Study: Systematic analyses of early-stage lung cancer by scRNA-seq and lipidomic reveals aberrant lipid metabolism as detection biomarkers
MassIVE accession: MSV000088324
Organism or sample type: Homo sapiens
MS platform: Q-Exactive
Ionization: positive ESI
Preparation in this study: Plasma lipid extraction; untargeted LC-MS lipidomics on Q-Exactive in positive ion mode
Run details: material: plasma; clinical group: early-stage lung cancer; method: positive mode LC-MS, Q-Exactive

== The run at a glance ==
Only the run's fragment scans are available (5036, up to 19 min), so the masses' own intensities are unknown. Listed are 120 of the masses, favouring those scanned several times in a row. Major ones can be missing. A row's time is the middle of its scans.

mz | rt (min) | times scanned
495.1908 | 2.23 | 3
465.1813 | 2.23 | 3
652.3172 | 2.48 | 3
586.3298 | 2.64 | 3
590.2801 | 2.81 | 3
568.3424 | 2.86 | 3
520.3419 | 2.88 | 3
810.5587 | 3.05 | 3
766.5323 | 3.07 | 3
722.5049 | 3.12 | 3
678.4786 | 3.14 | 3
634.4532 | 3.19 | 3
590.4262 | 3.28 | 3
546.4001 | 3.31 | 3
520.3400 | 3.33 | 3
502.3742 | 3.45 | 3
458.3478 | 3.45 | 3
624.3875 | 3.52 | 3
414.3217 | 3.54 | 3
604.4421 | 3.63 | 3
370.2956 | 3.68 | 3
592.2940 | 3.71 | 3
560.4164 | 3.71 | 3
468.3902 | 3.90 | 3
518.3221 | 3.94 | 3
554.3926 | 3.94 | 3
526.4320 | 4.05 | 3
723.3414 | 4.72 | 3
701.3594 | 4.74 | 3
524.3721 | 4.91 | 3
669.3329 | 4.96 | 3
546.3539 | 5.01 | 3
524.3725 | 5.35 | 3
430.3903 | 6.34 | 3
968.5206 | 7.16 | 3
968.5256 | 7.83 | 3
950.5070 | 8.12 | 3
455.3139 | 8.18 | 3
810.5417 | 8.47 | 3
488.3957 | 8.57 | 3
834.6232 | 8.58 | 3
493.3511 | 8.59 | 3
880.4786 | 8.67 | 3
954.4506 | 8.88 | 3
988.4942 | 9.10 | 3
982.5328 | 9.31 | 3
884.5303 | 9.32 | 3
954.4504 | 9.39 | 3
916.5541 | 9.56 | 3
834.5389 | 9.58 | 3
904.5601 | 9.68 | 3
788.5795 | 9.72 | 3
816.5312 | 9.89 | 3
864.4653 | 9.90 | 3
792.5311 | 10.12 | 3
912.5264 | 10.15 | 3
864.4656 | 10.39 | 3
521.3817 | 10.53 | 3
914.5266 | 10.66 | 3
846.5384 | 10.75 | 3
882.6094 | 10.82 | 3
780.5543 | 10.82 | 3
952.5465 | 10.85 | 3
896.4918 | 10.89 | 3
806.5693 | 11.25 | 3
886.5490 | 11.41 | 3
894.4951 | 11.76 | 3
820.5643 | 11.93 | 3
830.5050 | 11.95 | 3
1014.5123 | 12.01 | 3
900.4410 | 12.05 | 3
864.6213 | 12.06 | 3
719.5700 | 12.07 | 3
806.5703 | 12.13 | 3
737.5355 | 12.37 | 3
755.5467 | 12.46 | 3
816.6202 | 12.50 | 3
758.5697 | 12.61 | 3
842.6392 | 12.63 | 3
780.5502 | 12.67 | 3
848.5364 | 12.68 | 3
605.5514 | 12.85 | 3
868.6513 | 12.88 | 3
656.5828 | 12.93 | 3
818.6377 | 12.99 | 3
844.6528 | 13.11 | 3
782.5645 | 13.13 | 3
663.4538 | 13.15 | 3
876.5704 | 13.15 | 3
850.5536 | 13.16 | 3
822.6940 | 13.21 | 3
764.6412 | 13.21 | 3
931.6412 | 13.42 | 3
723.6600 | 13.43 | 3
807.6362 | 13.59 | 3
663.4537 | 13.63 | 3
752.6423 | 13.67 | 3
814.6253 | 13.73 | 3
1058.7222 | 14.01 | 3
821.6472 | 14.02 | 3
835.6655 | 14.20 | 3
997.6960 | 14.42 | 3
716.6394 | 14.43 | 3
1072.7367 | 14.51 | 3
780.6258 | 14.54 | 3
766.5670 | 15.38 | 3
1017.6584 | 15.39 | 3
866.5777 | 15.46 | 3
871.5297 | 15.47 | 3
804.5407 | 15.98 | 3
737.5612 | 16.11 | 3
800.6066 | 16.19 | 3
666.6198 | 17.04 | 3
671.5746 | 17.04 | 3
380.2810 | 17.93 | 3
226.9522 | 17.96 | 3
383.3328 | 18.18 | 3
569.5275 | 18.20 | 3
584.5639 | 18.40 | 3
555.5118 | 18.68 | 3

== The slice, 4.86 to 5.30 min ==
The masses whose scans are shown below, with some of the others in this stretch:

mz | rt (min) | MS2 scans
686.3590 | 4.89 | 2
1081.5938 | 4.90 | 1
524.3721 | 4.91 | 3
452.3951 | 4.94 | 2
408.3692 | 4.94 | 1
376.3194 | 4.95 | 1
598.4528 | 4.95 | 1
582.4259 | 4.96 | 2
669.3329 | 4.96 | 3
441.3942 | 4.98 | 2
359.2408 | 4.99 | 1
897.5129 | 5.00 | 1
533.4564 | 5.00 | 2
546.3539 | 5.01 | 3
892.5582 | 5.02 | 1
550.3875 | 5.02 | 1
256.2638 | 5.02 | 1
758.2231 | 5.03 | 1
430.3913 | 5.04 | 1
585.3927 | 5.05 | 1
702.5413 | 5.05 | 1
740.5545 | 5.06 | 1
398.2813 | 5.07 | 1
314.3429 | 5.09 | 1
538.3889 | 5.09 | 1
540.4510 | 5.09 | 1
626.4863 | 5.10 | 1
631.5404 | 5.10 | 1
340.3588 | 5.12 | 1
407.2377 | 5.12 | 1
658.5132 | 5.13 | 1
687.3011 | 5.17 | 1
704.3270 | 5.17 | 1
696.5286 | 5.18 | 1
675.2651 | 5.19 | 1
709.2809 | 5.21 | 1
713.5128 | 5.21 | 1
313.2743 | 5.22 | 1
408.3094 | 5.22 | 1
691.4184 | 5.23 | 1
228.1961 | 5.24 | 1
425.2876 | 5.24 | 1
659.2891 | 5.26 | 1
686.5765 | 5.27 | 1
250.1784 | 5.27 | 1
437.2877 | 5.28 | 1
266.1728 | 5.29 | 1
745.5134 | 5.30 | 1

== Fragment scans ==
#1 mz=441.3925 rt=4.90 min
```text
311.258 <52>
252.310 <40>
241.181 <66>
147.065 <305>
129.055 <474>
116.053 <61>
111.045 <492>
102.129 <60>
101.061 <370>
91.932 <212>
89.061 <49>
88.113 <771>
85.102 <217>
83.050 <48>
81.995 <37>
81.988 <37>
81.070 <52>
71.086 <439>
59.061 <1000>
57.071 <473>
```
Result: Ion C27H53O4+, likely [M+H]+ of C27H52O4; structure open. Confidence 0.89.
Chance of each structure for C27H52O4 [M+H]+:
  CCCCCCCCCCCCCOC(=O)CCCCC(=O)OCCCCCCCC (in silico) (0.14)
  not listed (0.86)
Peak formulas, by exact mass:
  311.258 = C19H35O3+
  241.181 = C14H25O3+
  147.065 = C6H11O4+
  129.055 = C6H9O3+
  111.045 = C6H7O2+
  101.061 = C5H9O2+
  85.102 = C6H13+
  83.050 = C5H7O+
  81.070 = C6H9+
  71.086 = C5H11+
  57.071 = C4H9+

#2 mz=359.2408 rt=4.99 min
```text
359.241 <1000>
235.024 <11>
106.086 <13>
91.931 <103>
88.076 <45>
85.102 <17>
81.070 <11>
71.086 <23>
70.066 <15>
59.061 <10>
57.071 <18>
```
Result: Fragments with one fitting formula: 106.086 C4H12NO2+, 88.076 C4H10NO+, 85.102 C6H13+, 81.070 C6H9+, 71.086 C5H11+, 70.066 C4H8N+, 59.061 C2H7N2+, 57.071 C4H9+. No confident formula. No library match.

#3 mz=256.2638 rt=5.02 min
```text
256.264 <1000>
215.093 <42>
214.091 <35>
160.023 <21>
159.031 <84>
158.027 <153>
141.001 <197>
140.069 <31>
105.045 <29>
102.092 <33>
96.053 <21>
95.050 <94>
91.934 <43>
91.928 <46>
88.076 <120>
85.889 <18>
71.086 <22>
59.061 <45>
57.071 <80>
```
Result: Ion C16H34NO+, likely [M+H]+ of C16H33NO; structure open.

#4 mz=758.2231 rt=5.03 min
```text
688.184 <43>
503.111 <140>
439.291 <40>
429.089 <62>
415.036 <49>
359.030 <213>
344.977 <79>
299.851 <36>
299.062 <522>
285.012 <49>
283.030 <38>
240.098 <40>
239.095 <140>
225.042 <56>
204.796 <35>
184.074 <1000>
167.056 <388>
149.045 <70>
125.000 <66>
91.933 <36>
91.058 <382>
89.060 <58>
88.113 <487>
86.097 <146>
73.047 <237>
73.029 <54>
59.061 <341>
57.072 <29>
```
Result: Reads as siloxane background ion. Confidence 0.95.

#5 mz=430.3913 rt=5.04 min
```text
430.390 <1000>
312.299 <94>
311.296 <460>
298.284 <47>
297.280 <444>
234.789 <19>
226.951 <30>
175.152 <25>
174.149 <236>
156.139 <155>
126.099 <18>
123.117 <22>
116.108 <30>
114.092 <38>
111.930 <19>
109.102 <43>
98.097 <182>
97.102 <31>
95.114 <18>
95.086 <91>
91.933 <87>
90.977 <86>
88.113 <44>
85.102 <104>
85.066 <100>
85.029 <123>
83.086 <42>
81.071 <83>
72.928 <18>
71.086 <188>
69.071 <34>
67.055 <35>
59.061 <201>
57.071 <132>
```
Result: Ion C25H52NO4+, likely [M+H]+ of C25H51NO4; structure open. Confidence 0.78.
Peak formulas, by exact mass:
  430.390 = C25H52NO4+ (precursor)
  311.296 = C20H39O2+
  297.280 = C19H37O2+
  174.149 = C9H20NO2+
  156.139 = C9H18NO+
  123.117 = C9H15+
  116.108 = C6H14NO+
  114.092 = C6H12NO+
  109.102 = C8H13+
  98.097 = C6H12N+
  97.102 = C7H13+
  95.086 = C7H11+
  88.113 = C5H14N+
  85.102 = C6H13+
  85.066 = C5H9O+
  85.029 = C4H5O2+
  83.086 = C6H11+
  81.071 = C6H9+
  71.086 = C5H11+
  69.071 = C5H9+
  67.055 = C5H7+
  57.071 = C4H9+

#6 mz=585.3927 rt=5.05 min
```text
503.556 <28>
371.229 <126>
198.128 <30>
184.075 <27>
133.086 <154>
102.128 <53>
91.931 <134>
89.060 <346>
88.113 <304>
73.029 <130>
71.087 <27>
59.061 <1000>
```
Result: Fragments with one fitting formula: 102.128 C6H16N+, 89.060 C4H9O2+, 88.113 C5H14N+, 73.029 C3H5O2+, 59.061 C2H7N2+. Possible markers: 89.060 (polyethylene glycol unit). No confident formula. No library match.

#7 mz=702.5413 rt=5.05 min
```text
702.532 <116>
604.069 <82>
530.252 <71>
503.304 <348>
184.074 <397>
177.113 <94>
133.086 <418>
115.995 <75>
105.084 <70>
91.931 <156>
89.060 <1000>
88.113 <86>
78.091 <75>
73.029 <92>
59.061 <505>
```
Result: Fragments with one fitting formula: 89.060 C4H9O2+, 88.113 C5H14N+, 73.029 C3H5O2+, 59.061 C2H7N2+. Possible markers: 89.060 (polyethylene glycol unit). No confident formula. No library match.

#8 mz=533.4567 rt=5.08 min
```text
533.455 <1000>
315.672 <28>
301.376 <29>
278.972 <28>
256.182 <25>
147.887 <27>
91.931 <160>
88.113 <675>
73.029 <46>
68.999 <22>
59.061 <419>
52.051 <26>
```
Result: Best ion formula, uncertain: C32H62NaO4+. Another ion of the same compound would help confirm this. Some main peaks are unassigned, so the spectrum may be mixed.

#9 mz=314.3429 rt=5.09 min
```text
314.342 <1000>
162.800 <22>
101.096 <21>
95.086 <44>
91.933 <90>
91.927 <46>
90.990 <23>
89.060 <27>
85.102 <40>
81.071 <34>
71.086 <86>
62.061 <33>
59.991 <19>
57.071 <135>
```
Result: Ion C20H44NO+, likely [M+H]+ of C20H43NO; structure open. Confidence 0.92.
Peak formulas, by exact mass:
  314.342 = C20H44NO+ (precursor)
  101.096 = C6H13O+
  95.086 = C7H11+
  85.102 = C6H13+
  81.071 = C6H9+
  71.086 = C5H11+
  62.061 = C2H8NO+
  57.071 = C4H9+

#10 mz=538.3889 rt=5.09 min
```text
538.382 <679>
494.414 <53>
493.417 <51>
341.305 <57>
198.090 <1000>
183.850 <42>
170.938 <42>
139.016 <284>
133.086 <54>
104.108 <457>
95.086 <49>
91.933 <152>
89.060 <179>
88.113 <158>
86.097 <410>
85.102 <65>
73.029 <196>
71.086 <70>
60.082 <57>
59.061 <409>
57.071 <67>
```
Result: Fragments with one fitting formula: 104.108 C5H14NO+, 89.060 C4H9O2+, 88.113 C5H14N+, 86.097 C5H12N+, 85.102 C6H13+, 73.029 C3H5O2+, 71.086 C5H11+, 60.082 C3H10N+, 59.061 C2H7N2+, 57.071 C4H9+. Possible markers: 104.108 (choline), 89.060 (polyethylene glycol unit), 86.097 (leucine or isoleucine immonium). No confident formula. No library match. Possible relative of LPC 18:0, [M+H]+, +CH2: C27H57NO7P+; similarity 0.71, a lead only.

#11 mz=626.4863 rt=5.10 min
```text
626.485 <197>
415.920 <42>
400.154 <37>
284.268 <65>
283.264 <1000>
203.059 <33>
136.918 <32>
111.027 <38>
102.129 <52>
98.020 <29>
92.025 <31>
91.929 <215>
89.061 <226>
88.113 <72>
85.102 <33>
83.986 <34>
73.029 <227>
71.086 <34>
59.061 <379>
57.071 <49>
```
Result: [M+NH4]+ of C32H64O10; a weak lead is CCCCCCCCCCCCCCCC(=O)OCCOCCOCCOCCOCCOCCOCCOCCO or something close to it. Confidence 0.62. Class: Fatty Acyls.
Peak formulas, by exact mass:
  626.485 = C32H68NO10+ (precursor)
  283.264 = C18H35O2+
  89.061 = C4H9O2+
  73.029 = C3H5O2+
  57.071 = C4H9+

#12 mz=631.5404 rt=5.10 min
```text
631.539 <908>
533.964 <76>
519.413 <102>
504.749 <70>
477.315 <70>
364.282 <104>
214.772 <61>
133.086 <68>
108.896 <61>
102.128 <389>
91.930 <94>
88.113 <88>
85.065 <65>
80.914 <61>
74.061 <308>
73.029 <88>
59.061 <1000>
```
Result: Fragments with one fitting formula: 102.128 C6H16N+, 88.113 C5H14N+, 74.061 C3H8NO+, 73.029 C3H5O2+, 59.061 C2H7N2+. No confident formula. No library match.

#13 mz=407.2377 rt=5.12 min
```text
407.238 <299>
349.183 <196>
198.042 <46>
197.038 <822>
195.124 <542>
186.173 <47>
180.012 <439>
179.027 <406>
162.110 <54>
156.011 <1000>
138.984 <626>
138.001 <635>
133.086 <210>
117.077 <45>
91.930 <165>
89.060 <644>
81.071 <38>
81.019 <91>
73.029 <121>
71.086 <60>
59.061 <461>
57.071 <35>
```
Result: Fragments with one fitting formula: 89.060 C4H9O2+, 73.029 C3H5O2+, 71.086 C5H11+, 59.061 C2H7N2+. Possible markers: 89.060 (polyethylene glycol unit). No confident formula. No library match.

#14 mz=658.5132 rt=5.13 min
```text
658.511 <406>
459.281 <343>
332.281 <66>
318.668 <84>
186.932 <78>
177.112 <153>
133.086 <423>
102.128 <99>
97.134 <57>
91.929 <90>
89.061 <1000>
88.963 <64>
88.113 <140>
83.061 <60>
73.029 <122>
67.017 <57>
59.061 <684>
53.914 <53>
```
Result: Best ion formula, uncertain: C33H72NO11+. Confidence 0.72. Class: Organooxygen compounds.
Chance of each structure for C33H68O11 [M+NH4]+:
  C13-Alcohol-10-ethoxylate, CCCCCCCCCCCCCOCCOCCOCCOCCOCCOCCOCCOCCOCCOCCO (0.22)
  CCCCCCCCCCCC(C)OCCOCCOCCOCCOCCOCCOCCOCCOCCOCCO (0.16)
  not listed (0.62)
Peak formulas, by exact mass:
  658.511 = C33H72NO11+ (precursor)
  459.281 = C20H43O11+
  332.281 = C18H38NO4+
  177.112 = C8H17O4+
  133.086 = C6H13O3+
  89.061 = C4H9O2+
  73.029 = C3H5O2+

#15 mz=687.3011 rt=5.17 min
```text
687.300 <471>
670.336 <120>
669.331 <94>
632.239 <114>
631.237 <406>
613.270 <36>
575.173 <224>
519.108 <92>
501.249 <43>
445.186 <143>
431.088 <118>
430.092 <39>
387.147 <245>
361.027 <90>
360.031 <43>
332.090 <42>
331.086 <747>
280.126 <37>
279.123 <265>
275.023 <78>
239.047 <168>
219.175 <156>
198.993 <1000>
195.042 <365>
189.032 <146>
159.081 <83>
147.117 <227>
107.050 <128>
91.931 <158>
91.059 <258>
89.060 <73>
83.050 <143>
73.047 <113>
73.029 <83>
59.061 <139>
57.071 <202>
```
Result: Fragments with one fitting formula: 89.060 C4H9O2+, 73.029 C3H5O2+, 59.061 C2H7N2+, 57.071 C4H9+. No confident formula. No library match.

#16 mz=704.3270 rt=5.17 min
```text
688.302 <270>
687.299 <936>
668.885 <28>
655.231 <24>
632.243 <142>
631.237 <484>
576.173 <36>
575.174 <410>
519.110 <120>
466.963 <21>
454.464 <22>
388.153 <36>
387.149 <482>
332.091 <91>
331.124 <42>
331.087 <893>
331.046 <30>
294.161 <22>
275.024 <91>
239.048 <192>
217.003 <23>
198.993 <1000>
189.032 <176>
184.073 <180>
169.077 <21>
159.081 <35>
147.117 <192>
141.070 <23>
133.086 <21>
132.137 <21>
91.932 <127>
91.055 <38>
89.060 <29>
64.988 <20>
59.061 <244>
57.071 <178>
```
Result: Candidate ion formulas, none certain: C38H44F2N5O6+, score 0.84. Assuming C38H44F2N5O6+: peaks explained: 687.299 C38H41F2N4O6+, 631.237 C34H33F2N4O6+, 575.174 C30H25F2N4O6+, 519.110 C26H17F2N4O6+, 147.117 C11H15+, 59.061 C2H7N2+, 57.071 C4H9+. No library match.

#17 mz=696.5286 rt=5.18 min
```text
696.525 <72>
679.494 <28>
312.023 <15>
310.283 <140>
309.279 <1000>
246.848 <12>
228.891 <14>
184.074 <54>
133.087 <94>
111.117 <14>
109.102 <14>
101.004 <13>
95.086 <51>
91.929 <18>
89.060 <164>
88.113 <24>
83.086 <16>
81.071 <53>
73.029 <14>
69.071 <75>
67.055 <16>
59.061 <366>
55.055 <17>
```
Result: [M+NH4]+ of C36H70O11; a weak lead is CCCCCCCCC=CCCCCCCCC(=O)OCCOCCOCCOCCOCCOCCOCCOCCOCCO or something close to it. Confidence 0.63.
Peak formulas, by exact mass:
  696.525 = C36H74NO11+ (precursor)
  309.279 = C20H37O2+
  133.087 = C6H13O3+
  95.086 = C7H11+
  89.060 = C4H9O2+
  81.071 = C6H9+
  69.071 = C5H9+

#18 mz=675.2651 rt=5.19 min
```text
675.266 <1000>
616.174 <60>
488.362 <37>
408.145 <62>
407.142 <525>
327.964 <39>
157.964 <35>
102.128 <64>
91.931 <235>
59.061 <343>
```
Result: Best ion formula, uncertain: C33H50KO8P2+. Another ion of the same compound would help confirm this.

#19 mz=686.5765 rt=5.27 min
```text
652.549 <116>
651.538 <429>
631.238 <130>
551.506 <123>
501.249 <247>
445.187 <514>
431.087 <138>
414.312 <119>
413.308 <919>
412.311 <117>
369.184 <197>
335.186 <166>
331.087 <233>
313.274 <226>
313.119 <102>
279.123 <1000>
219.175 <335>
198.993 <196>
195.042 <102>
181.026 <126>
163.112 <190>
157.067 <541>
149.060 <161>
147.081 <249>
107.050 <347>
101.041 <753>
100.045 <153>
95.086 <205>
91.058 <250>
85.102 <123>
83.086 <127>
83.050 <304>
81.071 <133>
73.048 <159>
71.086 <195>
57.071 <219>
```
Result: Formula only (level 4): ion C43H76NO5+; adduct uncertain.
Peak formulas, by exact mass:
  652.549 = C43H72O4+•
  651.538 = C43H71O4+ (loss of H2O + NH3)
  551.506 = C35H67O4+
  413.308 = C27H41O3+
  335.186 = C19H27O5+
  313.274 = C19H37O3+
  279.123 = C15H19O5+
  219.175 = C15H23O+
  163.112 = C11H15O+
  149.060 = C9H9O2+
  147.081 = C10H11O+
  107.050 = C7H7O+
  95.086 = C7H11+
  85.102 = C6H13+
  83.086 = C6H11+
  83.050 = C5H7O+
  81.071 = C6H9+
  71.086 = C5H11+
  57.071 = C4H9+

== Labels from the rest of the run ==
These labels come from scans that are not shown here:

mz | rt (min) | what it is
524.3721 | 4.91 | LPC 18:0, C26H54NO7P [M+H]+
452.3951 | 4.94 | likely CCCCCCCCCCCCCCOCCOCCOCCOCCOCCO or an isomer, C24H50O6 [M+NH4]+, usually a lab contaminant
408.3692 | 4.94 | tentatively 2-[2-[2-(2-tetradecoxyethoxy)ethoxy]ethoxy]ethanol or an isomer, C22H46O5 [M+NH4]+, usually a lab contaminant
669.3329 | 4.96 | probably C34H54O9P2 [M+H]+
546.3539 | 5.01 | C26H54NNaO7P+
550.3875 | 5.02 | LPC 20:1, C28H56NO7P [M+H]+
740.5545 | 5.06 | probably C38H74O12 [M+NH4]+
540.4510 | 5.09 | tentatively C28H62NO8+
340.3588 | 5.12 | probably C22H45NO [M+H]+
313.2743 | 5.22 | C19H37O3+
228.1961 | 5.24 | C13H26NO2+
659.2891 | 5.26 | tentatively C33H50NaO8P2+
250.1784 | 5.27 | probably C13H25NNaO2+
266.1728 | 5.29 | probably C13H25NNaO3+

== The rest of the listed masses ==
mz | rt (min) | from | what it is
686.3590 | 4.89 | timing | probably [M+NH4]+ of the molecule that gives 669.3329 (C34H54O9P2)
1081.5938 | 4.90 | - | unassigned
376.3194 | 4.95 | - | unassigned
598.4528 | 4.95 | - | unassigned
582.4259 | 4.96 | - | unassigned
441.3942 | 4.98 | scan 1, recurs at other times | probably C27H52O4 [M+H]+ (perhaps background, or a peak's tail)
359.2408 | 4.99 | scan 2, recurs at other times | unassigned (perhaps background, or a peak's tail)
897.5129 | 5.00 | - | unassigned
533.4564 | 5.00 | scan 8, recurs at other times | tentatively C32H62NaO4+ (the spectrum may be mixed) (perhaps background, or a peak's tail)
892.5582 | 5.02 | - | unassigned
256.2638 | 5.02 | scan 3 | probably C16H33NO [M+H]+
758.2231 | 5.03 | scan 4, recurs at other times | probably a siloxane background ion (perhaps background, or a peak's tail)
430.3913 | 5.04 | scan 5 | probably C25H51NO4 [M+H]+
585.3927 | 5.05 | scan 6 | unassigned
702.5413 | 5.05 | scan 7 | unassigned
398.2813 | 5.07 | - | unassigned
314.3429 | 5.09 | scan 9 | probably C20H43NO [M+H]+
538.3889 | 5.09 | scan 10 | unassigned
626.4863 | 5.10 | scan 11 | tentatively CCCCCCCCCCCCCCCC(=O)OCCOCCOCCOCCOCCOCCOCCOCCO or an isomer, C32H64O10 [M+NH4]+, usually a lab contaminant
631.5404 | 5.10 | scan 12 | unassigned
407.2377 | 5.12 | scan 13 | unassigned
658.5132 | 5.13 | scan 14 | tentatively C33H72NO11+
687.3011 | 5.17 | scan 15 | unassigned
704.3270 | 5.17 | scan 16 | unassigned
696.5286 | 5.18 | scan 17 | tentatively CCCCCCCCC=CCCCCCCCC(=O)OCCOCCOCCOCCOCCOCCOCCOCCOCCO or an isomer, C36H70O11 [M+NH4]+, usually a lab contaminant
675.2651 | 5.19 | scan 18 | tentatively C33H50KO8P2+
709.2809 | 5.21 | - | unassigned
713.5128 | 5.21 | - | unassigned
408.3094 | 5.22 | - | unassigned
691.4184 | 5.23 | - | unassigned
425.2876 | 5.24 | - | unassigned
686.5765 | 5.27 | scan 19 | C43H76NO5+
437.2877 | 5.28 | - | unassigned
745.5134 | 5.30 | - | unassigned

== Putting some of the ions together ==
- At 4.96 min, 2 masses probably come from one molecule, C34H54O9P2: 669.3329 [M+H]+ and 686.3590 [M+NH4]+.